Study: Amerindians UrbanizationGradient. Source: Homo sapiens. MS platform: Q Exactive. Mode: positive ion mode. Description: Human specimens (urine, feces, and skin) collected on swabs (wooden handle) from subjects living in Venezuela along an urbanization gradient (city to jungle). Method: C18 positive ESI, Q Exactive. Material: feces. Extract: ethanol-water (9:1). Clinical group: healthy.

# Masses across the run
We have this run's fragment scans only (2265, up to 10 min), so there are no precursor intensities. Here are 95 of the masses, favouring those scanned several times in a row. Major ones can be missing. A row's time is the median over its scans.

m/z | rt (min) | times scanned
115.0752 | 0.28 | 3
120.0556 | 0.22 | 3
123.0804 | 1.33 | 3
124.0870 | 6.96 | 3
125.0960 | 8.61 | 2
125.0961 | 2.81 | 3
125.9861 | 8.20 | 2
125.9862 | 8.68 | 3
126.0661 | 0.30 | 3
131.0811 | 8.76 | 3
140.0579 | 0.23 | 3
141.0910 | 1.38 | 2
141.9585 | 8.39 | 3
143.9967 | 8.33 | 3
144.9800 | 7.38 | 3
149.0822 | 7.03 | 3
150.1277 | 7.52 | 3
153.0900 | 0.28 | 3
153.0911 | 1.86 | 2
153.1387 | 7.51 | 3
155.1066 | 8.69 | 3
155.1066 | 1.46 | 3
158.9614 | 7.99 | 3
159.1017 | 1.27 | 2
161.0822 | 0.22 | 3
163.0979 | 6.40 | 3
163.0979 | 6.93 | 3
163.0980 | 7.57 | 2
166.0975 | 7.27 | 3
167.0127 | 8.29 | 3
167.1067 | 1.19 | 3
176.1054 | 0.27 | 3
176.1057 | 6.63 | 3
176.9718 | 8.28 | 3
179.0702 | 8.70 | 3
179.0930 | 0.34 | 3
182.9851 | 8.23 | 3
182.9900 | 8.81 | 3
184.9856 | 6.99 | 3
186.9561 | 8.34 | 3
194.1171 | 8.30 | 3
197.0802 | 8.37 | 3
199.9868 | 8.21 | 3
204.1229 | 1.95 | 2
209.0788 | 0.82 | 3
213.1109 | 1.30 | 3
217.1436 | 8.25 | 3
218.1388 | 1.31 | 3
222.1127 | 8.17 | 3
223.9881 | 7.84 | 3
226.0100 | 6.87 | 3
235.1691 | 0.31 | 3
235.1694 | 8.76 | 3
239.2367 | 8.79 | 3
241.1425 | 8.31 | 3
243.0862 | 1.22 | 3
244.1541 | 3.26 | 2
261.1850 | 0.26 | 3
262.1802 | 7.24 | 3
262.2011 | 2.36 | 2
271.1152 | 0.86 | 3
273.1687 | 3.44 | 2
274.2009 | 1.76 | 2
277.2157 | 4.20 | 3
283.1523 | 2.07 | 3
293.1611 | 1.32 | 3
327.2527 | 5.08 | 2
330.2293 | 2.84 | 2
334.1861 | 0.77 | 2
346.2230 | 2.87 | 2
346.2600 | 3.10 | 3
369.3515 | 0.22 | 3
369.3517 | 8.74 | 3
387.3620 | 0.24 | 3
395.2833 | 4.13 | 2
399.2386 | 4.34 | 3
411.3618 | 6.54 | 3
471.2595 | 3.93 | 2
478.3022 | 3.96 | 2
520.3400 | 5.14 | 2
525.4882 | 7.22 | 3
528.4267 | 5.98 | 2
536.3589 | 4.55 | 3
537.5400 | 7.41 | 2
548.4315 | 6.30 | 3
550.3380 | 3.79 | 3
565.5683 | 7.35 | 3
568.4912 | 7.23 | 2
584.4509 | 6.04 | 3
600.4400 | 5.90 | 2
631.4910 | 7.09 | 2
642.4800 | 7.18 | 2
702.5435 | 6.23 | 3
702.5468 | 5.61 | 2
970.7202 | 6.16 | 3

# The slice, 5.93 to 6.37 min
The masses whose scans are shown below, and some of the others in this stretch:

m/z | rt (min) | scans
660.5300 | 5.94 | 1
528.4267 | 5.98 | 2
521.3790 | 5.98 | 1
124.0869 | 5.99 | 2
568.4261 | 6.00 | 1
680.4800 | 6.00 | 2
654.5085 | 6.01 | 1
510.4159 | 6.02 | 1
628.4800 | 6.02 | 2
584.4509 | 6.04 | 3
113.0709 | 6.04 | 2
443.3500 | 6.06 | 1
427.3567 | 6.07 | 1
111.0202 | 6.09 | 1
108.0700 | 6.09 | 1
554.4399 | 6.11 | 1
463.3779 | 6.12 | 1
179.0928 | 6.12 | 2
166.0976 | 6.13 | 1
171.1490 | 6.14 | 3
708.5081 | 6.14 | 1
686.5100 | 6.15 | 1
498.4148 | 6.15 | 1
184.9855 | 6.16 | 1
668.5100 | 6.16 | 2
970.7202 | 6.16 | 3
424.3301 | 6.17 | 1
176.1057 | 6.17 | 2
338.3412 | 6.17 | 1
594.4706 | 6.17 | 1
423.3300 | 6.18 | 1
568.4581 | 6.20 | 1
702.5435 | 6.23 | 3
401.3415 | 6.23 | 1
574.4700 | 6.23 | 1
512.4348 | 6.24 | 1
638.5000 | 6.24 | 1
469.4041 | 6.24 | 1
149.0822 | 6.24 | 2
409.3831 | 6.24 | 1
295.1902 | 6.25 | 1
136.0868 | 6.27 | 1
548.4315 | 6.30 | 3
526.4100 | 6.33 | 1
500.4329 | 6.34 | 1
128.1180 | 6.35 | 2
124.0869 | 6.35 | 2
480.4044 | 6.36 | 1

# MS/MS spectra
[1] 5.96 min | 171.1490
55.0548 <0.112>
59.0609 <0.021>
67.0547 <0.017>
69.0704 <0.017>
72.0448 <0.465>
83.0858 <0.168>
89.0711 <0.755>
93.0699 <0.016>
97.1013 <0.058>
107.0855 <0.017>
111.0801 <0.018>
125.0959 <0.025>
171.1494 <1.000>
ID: C9H19N2O+; most likely C9H18N2O as [M+H]+. No structure assigned. Confidence 0.89.
Fragment ions: 55.0548: C4H7+; 72.0448: C3H6NO+ (loss of C6H13N); 83.0858: C6H11+ (loss of C3H8N2O); 89.0711: C3H9N2O+ (loss of C6H10); 97.1013: C7H13+ (loss of C2H6N2O); 171.1494: precursor
Chance of each structure for C9H18N2O [M+H]+: 3-Cyclohexyl-1,1-dimethylurea, CN(C)C(=O)NC1CCCCC1: 28%; other: 72%

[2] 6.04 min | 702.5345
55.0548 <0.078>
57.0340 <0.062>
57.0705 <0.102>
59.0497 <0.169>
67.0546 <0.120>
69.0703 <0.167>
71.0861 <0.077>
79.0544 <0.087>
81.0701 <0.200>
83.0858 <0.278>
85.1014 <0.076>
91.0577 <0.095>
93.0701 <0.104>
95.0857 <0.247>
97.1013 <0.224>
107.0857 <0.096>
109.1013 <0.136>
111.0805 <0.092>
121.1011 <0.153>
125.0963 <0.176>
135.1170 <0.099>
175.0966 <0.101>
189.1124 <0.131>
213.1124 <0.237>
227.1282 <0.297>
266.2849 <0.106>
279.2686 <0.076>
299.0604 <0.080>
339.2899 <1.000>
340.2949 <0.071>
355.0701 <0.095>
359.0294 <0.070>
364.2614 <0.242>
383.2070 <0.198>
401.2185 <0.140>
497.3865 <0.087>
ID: Best ion formula, uncertain: C42H72NO7+. Confidence 0.65.
Fragment ions: 55.0548: C4H7+; 57.0340: C3H5O+; 57.0705: C4H9+; 59.0497: C3H7O+; 67.0546: C5H7+; 69.0703: C5H9+; 71.0861: C5H11+; 79.0544: C6H7+; 81.0701: C6H9+; 83.0858: C6H11+; 85.1014: C6H13+; 93.0701: C7H9+; 95.0857: C7H11+; 97.1013: C7H13+; 107.0857: C8H11+; 109.1013: C8H13+; 111.0805: C7H11O+; 135.1170: C10H15+; 175.0966: C8H15O4+; 189.1124: C9H17O4+; 213.1124: C11H17O4+; 227.1282: C12H19O4+; 266.2849: C18H36N+; 279.2686: C19H35O+; 339.2899: C21H39O3+; 364.2614: C22H36O4+•; 383.2070: C20H31O7+; 401.2185: C23H31NO5+•

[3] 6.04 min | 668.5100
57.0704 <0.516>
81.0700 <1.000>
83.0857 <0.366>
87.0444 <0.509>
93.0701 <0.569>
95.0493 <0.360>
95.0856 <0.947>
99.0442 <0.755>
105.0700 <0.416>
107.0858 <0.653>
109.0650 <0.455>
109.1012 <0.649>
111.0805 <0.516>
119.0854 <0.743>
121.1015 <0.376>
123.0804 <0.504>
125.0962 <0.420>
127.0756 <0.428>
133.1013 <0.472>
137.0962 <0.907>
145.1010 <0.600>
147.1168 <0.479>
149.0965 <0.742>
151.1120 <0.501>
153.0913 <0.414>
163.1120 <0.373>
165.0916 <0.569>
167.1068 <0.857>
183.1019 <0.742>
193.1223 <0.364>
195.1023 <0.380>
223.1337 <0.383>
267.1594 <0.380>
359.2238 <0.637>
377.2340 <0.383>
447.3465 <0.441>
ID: C38H70NO8+; most likely C38H66O8 as [M+NH4]+. No structure assigned. Confidence 0.76.
Fragment ions: 57.0704: C4H9+; 81.0700: C6H9+; 83.0857: C6H11+; 87.0444: C4H7O2+; 93.0701: C7H9+; 95.0493: C6H7O+; 95.0856: C7H11+; 99.0442: C5H7O2+; 105.0700: C8H9+; 107.0858: C8H11+; 109.0650: C7H9O+; 109.1012: C8H13+; 111.0805: C7H11O+; 119.0854: C9H11+; 127.0756: C7H11O2+; 137.0962: C9H13O+; 145.1010: C11H13+; 147.1168: C11H15+; 149.0965: C10H13O+; 151.1120: C10H15O+; 153.0913: C9H13O2+; 163.1120: C11H15O+; 165.0916: C10H13O2+; 167.1068: C10H15O2+; 183.1019: C10H15O3+; 193.1223: C12H17O2+; 195.1023: C11H15O3+; 223.1337: C13H19O3+; 267.1594: C15H23O4+; 359.2238: C22H31O4+; 447.3465: C28H47O4+

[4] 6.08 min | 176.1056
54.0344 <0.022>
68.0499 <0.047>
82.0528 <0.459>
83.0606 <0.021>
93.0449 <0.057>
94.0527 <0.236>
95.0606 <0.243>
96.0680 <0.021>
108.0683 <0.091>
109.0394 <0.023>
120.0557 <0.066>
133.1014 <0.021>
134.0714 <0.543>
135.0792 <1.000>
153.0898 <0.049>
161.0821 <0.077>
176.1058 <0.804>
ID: Small ions: 134.0714 C7H8N3+, 120.0557 C6H6N3+.

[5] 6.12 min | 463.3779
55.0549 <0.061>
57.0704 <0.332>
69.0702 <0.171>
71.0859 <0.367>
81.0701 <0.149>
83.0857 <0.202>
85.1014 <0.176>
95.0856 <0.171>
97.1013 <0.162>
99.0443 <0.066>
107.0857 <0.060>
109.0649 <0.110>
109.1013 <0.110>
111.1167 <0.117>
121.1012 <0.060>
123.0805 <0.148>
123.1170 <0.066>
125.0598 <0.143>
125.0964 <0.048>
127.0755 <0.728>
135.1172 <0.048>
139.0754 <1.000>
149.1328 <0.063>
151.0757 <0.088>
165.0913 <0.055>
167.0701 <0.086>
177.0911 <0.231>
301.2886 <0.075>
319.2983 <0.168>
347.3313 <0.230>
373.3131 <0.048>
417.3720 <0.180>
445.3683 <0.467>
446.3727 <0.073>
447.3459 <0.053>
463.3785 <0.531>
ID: The ion is C29H51O4+. Confidence 0.98.
Fragment ions: 55.0549: C4H7+; 57.0704: C4H9+; 69.0702: C5H9+; 71.0859: C5H11+; 81.0701: C6H9+; 83.0857: C6H11+; 85.1014: C6H13+; 95.0856: C7H11+; 97.1013: C7H13+; 99.0443: C5H7O2+; 107.0857: C8H11+; 109.0649: C7H9O+; 109.1013: C8H13+; 111.1167: C8H15+; 123.1170: C9H15+; 125.0598: C7H9O2+; 127.0755: C7H11O2+; 135.1172: C10H15+; 139.0754: C8H11O2+; 149.1328: C11H17+; 151.0757: C9H11O2+; 165.0913: C10H13O2+; 167.0701: C9H11O3+; 177.0911: C11H13O2+; 301.2886: C22H37+; 319.2983: C22H39O+; 347.3313: C24H43O+; 417.3720: C28H49O2+ (loss of CH2O2); 445.3683: C29H49O3+ (loss of H2O); 447.3459: C28H47O4+ (loss of CH4); 463.3785: precursor

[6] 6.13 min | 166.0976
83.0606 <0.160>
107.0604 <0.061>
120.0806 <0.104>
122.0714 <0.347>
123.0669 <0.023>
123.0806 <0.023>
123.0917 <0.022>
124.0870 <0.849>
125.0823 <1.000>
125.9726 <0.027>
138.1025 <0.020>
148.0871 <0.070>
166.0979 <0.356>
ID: C8H12N3O+; most likely C8H11N3O as [M+H]+. No structure assigned. Confidence 0.86.
Fragment ions: 83.0606: C4H7N2+ (loss of C4H5NO); 107.0604: C6H7N2+ (loss of C2H5NO); 122.0714: C6H8N3+ (loss of C2H4O); 124.0870: C6H10N3+ (loss of C2H2O); 148.0871: C8H10N3+ (loss of H2O); 166.0979: precursor
Chance of each structure for C8H11N3O [M+H]+: N-[(2-methylpyrimidin-4-yl)methyl]acetamide, CC(=O)NCc1ccnc(C)n1: 5%; CC(=O)Cc1cnc(C)nc1N (in silico): 5%; Cc1ncc(CCC=O)c(N)n1 (in silico): 3%; other: 87%

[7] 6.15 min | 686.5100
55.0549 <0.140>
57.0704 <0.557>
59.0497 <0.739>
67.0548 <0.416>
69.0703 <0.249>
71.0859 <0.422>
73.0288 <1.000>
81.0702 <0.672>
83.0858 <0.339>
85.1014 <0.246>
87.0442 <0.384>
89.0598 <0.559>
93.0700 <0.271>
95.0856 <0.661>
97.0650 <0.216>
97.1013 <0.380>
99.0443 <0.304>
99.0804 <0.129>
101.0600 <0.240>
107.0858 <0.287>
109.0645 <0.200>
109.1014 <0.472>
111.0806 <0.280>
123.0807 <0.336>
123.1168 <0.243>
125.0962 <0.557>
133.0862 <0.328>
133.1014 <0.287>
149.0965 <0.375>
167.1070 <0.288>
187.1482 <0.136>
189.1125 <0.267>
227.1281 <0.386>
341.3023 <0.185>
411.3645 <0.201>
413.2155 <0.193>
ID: Small ions: 149.0965 C10H13O+, 123.1168 C9H15+, 111.0806 C7H11O+, 109.1014 C8H13+, 107.0858 C8H11+, 101.0600 C5H9O2+, 99.0443 C5H7O2+, 97.1013 C7H13+, 97.0650 C6H9O+, 95.0856 C7H11+, 93.0700 C7H9+, 89.0598 C4H9O2+, 87.0442 C4H7O2+, 85.1014 C6H13+, 83.0858 C6H11+, 81.0702 C6H9+, 73.0288 C3H5O2+, 71.0859 C5H11+, 69.0703 C5H9+, 67.0548 C5H7+, 59.0497 C3H7O+, 57.0704 C4H9+, 55.0549 C4H7+.

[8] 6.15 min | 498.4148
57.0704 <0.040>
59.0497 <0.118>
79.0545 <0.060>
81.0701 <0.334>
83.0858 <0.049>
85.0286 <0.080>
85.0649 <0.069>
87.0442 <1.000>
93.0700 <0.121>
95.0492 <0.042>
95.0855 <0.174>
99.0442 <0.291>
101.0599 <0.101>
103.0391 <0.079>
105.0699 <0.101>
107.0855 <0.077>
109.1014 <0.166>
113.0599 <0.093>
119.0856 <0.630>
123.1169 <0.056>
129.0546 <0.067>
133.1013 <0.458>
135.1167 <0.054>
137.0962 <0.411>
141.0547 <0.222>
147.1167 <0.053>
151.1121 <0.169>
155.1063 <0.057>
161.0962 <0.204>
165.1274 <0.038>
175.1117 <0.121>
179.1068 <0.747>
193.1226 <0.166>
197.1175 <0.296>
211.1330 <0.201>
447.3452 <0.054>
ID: The ion is best explained as C29H56NO5+.
Fragment ions: 57.0704: C4H9+; 59.0497: C3H7O+; 79.0545: C6H7+; 81.0701: C6H9+; 83.0858: C6H11+; 85.0286: C4H5O2+; 85.0649: C5H9O+; 87.0442: C4H7O2+; 93.0700: C7H9+; 95.0492: C6H7O+; 95.0855: C7H11+; 99.0442: C5H7O2+; 101.0599: C5H9O2+; 103.0391: C4H7O3+; 105.0699: C8H9+; 107.0855: C8H11+; 109.1014: C8H13+; 113.0599: C6H9O2+; 119.0856: C9H11+; 123.1169: C9H15+; 129.0546: C6H9O3+; 135.1167: C10H15+; 137.0962: C9H13O+; 141.0547: C7H9O3+; 147.1167: C11H15+; 151.1121: C10H15O+; 155.1063: C9H15O2+; 161.0962: C11H13O+; 175.1117: C12H15O+; 179.1068: C11H15O2+; 193.1226: C12H17O2+; 197.1175: C11H17O3+; 211.1330: C12H19O3+

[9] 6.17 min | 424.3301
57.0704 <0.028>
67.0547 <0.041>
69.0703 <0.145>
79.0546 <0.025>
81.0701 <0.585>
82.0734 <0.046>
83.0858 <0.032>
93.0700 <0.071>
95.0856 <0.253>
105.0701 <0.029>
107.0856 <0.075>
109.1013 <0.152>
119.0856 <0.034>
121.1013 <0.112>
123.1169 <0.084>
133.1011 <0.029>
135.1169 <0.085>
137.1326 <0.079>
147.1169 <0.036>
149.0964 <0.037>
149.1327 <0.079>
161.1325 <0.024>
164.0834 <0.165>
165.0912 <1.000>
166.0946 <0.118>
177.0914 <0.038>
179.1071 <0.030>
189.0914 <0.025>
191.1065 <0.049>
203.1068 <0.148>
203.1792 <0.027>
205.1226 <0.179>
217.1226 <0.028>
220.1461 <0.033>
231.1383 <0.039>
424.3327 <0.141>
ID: Small ions: 149.1327 C11H17+, 137.1326 C10H17+, 135.1169 C10H15+, 123.1169 C9H15+, 109.1013 C8H13+, 107.0856 C8H11+, 95.0856 C7H11+, 93.0700 C7H9+, 81.0701 C6H9+, 69.0703 C5H9+.

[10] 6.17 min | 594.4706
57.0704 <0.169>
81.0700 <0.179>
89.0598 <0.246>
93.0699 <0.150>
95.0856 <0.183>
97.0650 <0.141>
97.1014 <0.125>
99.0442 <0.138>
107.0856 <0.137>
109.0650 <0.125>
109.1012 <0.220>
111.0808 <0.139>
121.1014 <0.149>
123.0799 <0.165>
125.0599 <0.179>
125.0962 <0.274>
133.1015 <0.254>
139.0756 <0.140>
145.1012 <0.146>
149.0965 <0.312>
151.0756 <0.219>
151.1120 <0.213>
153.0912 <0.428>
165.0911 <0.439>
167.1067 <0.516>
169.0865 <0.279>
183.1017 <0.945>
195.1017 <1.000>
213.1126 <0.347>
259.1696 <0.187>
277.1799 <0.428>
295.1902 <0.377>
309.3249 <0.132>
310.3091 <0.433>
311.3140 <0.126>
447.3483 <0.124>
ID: C35H64NO6+; most likely C35H60O6 as [M+NH4]+. No structure assigned. Confidence 0.93.
Fragment ions: 57.0704: C4H9+; 81.0700: C6H9+; 93.0699: C7H9+; 95.0856: C7H11+; 97.0650: C6H9O+; 97.1014: C7H13+; 99.0442: C5H7O2+; 107.0856: C8H11+; 109.0650: C7H9O+; 109.1012: C8H13+; 111.0808: C7H11O+; 125.0599: C7H9O2+; 139.0756: C8H11O2+; 145.1012: C11H13+; 149.0965: C10H13O+; 151.0756: C9H11O2+; 151.1120: C10H15O+; 153.0912: C9H13O2+; 165.0911: C10H13O2+; 167.1067: C10H15O2+; 169.0865: C9H13O3+; 183.1017: C10H15O3+; 195.1017: C11H15O3+; 213.1126: C11H17O4+; 259.1696: C17H23O2+; 277.1799: C17H25O3+; 295.1902: C17H27O4+; 447.3483: C28H47O4+

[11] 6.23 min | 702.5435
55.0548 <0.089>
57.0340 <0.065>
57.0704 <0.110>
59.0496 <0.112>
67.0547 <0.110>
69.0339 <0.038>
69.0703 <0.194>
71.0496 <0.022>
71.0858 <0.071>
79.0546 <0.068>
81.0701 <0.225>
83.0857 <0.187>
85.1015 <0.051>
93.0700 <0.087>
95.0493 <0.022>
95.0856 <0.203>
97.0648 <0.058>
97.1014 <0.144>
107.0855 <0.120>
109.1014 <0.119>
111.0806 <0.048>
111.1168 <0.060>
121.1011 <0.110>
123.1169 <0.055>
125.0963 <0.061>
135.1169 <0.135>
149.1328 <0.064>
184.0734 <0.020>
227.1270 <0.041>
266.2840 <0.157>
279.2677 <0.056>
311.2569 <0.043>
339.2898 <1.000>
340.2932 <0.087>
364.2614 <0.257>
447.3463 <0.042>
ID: [M+H]+ of PE O-34:2, C39H76NO7P. Confidence 0.90.
Fragment ions: 55.0548: C4H7+; 57.0340: C3H5O+; 57.0704: C4H9+; 59.0496: C3H7O+; 67.0547: C5H7+; 69.0703: C5H9+; 71.0858: C5H11+; 79.0546: C6H7+; 81.0701: C6H9+; 83.0857: C6H11+; 85.1015: C6H13+; 93.0700: C7H9+; 95.0856: C7H11+; 97.0648: C6H9O+; 97.1014: C7H13+; 107.0855: C8H11+; 109.1014: C8H13+; 111.0806: C7H11O+; 111.1168: C8H15+; 123.1169: C9H15+; 135.1169: C10H15+; 149.1328: C11H17+; 227.1270: C12H19O4+; 266.2840: C18H36N+; 279.2677: C19H35O+; 311.2569: C19H35O3+; 339.2898: C21H39O3+; 364.2614: C18H39NO4P+

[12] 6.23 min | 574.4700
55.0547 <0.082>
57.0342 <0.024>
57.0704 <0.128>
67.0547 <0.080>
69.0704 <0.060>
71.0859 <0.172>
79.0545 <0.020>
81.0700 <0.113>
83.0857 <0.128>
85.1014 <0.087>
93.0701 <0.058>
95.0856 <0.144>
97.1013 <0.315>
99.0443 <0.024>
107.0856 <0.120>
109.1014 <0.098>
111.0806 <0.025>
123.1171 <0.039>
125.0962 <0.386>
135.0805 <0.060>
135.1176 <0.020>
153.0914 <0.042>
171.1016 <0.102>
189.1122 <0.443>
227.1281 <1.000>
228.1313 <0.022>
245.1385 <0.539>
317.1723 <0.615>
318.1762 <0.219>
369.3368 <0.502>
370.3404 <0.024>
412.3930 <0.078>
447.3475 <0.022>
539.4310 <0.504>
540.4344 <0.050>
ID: Best ion formula, uncertain: C32H64NO7+.
Fragment ions: 55.0547: C4H7+; 57.0704: C4H9+; 67.0547: C5H7+; 69.0704: C5H9+; 71.0859: C5H11+; 81.0700: C6H9+; 83.0857: C6H11+; 85.1014: C6H13+; 93.0701: C7H9+; 95.0856: C7H11+; 97.1013: C7H13+; 107.0856: C8H11+; 109.1014: C8H13+; 135.0805: C9H11O+; 153.0914: C9H13O2+; 171.1016: C9H15O3+; 189.1122: C9H17O4+; 227.1281: C12H19O4+; 245.1385: C12H21O5+; 369.3368: C23H45O3+; 412.3930: C29H50N+; 539.4310: C32H59O6+ (loss of H2O + NH3)

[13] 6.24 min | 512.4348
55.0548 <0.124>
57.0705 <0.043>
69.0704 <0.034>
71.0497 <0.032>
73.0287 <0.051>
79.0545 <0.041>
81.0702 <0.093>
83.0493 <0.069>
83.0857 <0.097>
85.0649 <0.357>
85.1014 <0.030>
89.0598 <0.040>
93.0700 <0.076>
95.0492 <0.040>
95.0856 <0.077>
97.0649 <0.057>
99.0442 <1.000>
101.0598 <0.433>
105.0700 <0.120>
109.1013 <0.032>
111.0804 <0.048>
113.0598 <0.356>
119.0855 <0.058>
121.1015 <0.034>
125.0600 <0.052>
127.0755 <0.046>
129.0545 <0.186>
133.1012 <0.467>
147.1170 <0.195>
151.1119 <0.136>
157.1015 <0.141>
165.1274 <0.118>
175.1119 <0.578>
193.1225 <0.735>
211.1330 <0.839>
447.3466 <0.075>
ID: Small ions: 157.1015 C12H13+, 151.1119 C10H15O+, 147.1170 C11H15+, 125.0600 C7H9O2+, 119.0855 C9H11+, 113.0598 C6H9O2+, 105.0700 C8H9+, 101.0598 C5H9O2+, 99.0442 C5H7O2+, 97.0649 C6H9O+, 95.0856 C7H11+, 93.0700 C7H9+, 85.0649 C5H9O+, 83.0857 C6H11+, 83.0493 C5H7O+, 81.0702 C6H9+, 73.0287 C3H5O2+, 55.0548 C4H7+.

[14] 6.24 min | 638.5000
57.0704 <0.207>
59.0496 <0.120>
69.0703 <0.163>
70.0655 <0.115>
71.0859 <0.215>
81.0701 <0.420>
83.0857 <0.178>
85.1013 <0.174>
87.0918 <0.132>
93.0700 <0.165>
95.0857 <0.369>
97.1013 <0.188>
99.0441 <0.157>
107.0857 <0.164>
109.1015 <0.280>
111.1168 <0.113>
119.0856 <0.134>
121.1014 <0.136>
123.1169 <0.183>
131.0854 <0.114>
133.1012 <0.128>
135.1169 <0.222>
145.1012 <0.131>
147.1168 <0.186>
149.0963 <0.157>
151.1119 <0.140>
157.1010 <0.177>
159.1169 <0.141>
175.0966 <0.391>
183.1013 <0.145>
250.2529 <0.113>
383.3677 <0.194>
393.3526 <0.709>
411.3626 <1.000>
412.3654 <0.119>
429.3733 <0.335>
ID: Best ion formula, uncertain: C37H68NO7+. Another ion of the same compound would help confirm this. Confidence 0.80.
Fragment ions: 57.0704: C4H9+; 59.0496: C3H7O+; 69.0703: C5H9+; 70.0655: C4H8N+; 71.0859: C5H11+; 81.0701: C6H9+; 83.0857: C6H11+; 85.1013: C6H13+; 93.0700: C7H9+; 95.0857: C7H11+; 97.1013: C7H13+; 99.0441: C5H7O2+; 107.0857: C8H11+; 109.1015: C8H13+; 111.1168: C8H15+; 119.0856: C9H11+; 123.1169: C9H15+; 131.0854: C10H11+; 135.1169: C10H15+; 145.1012: C11H13+; 147.1168: C11H15+; 149.0963: C10H13O+; 151.1119: C10H15O+; 157.1010: C12H13+; 159.1169: C12H15+; 175.0966: C8H15O4+; 183.1013: C10H15O3+; 250.2529: C17H32N+; 383.3677: C28H47+; 429.3733: C29H49O2+

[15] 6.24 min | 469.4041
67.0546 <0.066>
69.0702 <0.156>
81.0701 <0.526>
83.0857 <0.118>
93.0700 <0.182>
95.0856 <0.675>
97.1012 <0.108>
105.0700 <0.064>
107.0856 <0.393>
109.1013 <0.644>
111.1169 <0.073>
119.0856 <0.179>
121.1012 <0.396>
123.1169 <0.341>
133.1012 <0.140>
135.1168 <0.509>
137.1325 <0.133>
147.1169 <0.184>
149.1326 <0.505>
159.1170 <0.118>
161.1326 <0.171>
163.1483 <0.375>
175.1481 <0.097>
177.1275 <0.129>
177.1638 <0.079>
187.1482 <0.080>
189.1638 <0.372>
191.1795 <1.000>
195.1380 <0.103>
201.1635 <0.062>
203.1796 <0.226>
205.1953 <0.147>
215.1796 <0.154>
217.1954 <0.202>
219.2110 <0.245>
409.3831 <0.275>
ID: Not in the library, but it fragments like 4,5,9,9,13,20,20-heptamethyl-24-oxahexacyclo[17.3.2.0<1,18>.0<4,17>.0<5,14>.0< 8,13>]tetracos-10-yl acetate (CC(=O)OC1CCC2(C)C(CCC3(C)C2CCC2C4C5OCC4(CCC5(C)C)CCC23C)C1(C)C) offset by -15.9949 = -O. Ion C32H53O2+, neutral C32H52O2. Probably one oxygen fewer (a deoxy form); the site is not known.
Fragment ions: 67.0546: C5H7+; 69.0702: C5H9+; 81.0701: C6H9+; 83.0857: C6H11+; 93.0700: C7H9+; 95.0856: C7H11+; 97.1012: C7H13+; 105.0700: C8H9+; 107.0856: C8H11+; 109.1013: C8H13+; 119.0856: C9H11+; 123.1169: C9H15+; 135.1168: C10H15+; 137.1325: C10H17+; 147.1169: C11H15+; 149.1326: C11H17+; 159.1170: C12H15+; 161.1326: C12H17+; 163.1483: C12H19+; 175.1481: C13H19+; 177.1638: C13H21+; 187.1482: C14H19+; 189.1638: C14H21+; 191.1795: C14H23+; 201.1635: C15H21+; 203.1796: C15H23+; 205.1953: C15H25+; 215.1796: C16H23+; 217.1954: C16H25+; 219.2110: C16H27+; 409.3831: C30H49+ (loss of C2H4O2)

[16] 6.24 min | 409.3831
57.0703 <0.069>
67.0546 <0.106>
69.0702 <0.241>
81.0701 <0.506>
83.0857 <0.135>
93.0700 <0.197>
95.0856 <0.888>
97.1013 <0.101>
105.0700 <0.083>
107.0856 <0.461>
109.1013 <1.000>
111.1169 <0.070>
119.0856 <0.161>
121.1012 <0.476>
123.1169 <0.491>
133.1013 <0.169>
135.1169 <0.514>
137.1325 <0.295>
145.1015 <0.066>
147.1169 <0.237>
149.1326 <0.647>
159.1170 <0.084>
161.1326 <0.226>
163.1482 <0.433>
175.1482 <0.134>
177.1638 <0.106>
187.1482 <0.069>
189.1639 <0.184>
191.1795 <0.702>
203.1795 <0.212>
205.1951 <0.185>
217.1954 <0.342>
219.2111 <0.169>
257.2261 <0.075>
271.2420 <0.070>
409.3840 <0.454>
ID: The ion is C30H49+. Confidence 1.00.
Fragment ions: 57.0703: C4H9+; 67.0546: C5H7+; 69.0702: C5H9+; 81.0701: C6H9+; 83.0857: C6H11+; 93.0700: C7H9+; 95.0856: C7H11+; 97.1013: C7H13+; 105.0700: C8H9+; 107.0856: C8H11+; 109.1013: C8H13+; 111.1169: C8H15+; 119.0856: C9H11+; 123.1169: C9H15+; 135.1169: C10H15+; 137.1325: C10H17+; 145.1015: C11H13+; 147.1169: C11H15+; 149.1326: C11H17+; 159.1170: C12H15+; 161.1326: C12H17+; 163.1482: C12H19+; 175.1482: C13H19+; 177.1638: C13H21+; 187.1482: C14H19+; 189.1639: C14H21+; 191.1795: C14H23+; 203.1795: C15H23+; 205.1951: C15H25+; 217.1954: C16H25+; 219.2111: C16H27+; 257.2261: C19H29+; 271.2420: C20H31+; 409.3840: precursor

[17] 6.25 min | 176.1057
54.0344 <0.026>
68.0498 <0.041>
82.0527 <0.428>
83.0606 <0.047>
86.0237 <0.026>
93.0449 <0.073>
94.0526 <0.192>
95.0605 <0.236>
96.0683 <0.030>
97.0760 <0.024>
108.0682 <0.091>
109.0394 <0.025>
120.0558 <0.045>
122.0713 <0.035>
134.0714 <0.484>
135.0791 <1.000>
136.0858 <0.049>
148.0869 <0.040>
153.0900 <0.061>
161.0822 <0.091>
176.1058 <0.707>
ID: Small ions: 134.0714 C7H8N3+.

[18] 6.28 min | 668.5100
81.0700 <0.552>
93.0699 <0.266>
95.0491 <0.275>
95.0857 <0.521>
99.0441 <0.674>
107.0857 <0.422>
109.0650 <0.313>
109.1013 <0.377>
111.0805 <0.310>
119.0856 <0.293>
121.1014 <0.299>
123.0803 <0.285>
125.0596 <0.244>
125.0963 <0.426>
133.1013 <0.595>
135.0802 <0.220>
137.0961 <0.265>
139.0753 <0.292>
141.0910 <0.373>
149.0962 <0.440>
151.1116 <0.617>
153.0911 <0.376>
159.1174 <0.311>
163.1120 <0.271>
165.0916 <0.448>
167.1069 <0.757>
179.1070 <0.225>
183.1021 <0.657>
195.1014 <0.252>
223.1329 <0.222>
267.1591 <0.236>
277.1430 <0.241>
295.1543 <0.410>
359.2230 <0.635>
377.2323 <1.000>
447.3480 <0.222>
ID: C38H70NO8+; most likely C38H66O8 as [M+NH4]+. No structure assigned. Confidence 0.77.
Fragment ions: 81.0700: C6H9+; 93.0699: C7H9+; 95.0491: C6H7O+; 95.0857: C7H11+; 99.0441: C5H7O2+; 107.0857: C8H11+; 109.0650: C7H9O+; 109.1013: C8H13+; 111.0805: C7H11O+; 119.0856: C9H11+; 125.0596: C7H9O2+; 135.0802: C9H11O+; 137.0961: C9H13O+; 139.0753: C8H11O2+; 141.0910: C8H13O2+; 149.0962: C10H13O+; 151.1116: C10H15O+; 153.0911: C9H13O2+; 159.1174: C12H15+; 163.1120: C11H15O+; 165.0916: C10H13O2+; 167.1069: C10H15O2+; 179.1070: C11H15O2+; 183.1021: C10H15O3+; 195.1014: C11H15O3+; 223.1329: C13H19O3+; 267.1591: C15H23O4+; 277.1430: C16H21O4+; 295.1543: C16H23O5+; 359.2230: C22H31O4+; 447.3480: C28H47O4+

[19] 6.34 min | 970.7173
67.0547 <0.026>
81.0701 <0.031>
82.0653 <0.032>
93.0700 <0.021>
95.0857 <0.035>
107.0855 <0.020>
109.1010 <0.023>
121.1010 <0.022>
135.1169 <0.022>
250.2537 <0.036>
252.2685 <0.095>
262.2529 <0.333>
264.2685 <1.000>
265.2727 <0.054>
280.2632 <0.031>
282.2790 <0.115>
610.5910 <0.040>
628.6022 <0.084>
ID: C54H100NO13+; most likely C54H99NO13 as [M+H]+. No structure assigned. Confidence 0.97. Class: Sphingolipids.
Fragment ions: 252.2685: C17H34N+; 262.2529: C18H32N+; 264.2685: C18H34N+; 282.2790: C18H36NO+; 610.5910: C42H76NO+; 628.6022: C42H78NO2+

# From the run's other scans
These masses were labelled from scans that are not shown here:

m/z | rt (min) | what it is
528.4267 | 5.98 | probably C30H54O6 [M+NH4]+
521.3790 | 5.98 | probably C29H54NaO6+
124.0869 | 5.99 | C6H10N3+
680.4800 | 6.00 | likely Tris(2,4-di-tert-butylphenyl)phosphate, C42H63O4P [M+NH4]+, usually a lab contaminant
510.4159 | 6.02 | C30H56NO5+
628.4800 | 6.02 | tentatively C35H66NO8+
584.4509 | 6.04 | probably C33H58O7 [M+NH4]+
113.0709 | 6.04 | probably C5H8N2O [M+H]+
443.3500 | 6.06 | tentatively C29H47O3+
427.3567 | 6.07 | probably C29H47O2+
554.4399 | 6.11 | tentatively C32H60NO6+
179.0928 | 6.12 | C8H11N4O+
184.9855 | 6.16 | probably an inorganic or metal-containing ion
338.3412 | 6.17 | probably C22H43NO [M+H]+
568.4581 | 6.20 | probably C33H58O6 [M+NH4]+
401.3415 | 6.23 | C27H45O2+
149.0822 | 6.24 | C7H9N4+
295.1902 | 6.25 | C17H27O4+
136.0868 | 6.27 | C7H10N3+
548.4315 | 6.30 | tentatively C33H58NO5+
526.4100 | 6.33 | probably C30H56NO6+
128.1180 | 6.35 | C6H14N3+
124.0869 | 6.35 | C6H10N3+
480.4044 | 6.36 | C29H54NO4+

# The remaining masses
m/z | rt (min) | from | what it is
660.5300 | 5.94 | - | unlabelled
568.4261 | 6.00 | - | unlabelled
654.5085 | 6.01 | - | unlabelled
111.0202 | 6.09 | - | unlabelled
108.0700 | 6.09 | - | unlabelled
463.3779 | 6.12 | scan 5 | C29H51O4+
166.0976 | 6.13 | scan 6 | probably C8H11N3O [M+H]+
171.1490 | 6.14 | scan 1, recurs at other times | probably C9H18N2O [M+H]+ (perhaps background, or a peak's tail)
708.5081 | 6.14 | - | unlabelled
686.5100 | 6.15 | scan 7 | unlabelled
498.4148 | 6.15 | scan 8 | C29H56NO5+
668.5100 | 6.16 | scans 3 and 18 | probably C38H66O8 [M+NH4]+
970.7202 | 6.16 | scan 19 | probably C54H99NO13 [M+H]+
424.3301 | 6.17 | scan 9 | unlabelled
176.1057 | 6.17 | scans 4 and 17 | unlabelled
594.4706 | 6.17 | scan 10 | probably C35H60O6 [M+NH4]+
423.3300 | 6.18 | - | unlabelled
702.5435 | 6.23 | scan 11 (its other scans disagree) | PE O-34:2, C39H76NO7P [M+H]+
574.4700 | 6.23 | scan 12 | tentatively C32H64NO7+
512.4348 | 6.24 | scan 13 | unlabelled
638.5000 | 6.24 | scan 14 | tentatively C37H68NO7+
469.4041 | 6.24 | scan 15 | C32H53O2+
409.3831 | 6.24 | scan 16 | C30H49+
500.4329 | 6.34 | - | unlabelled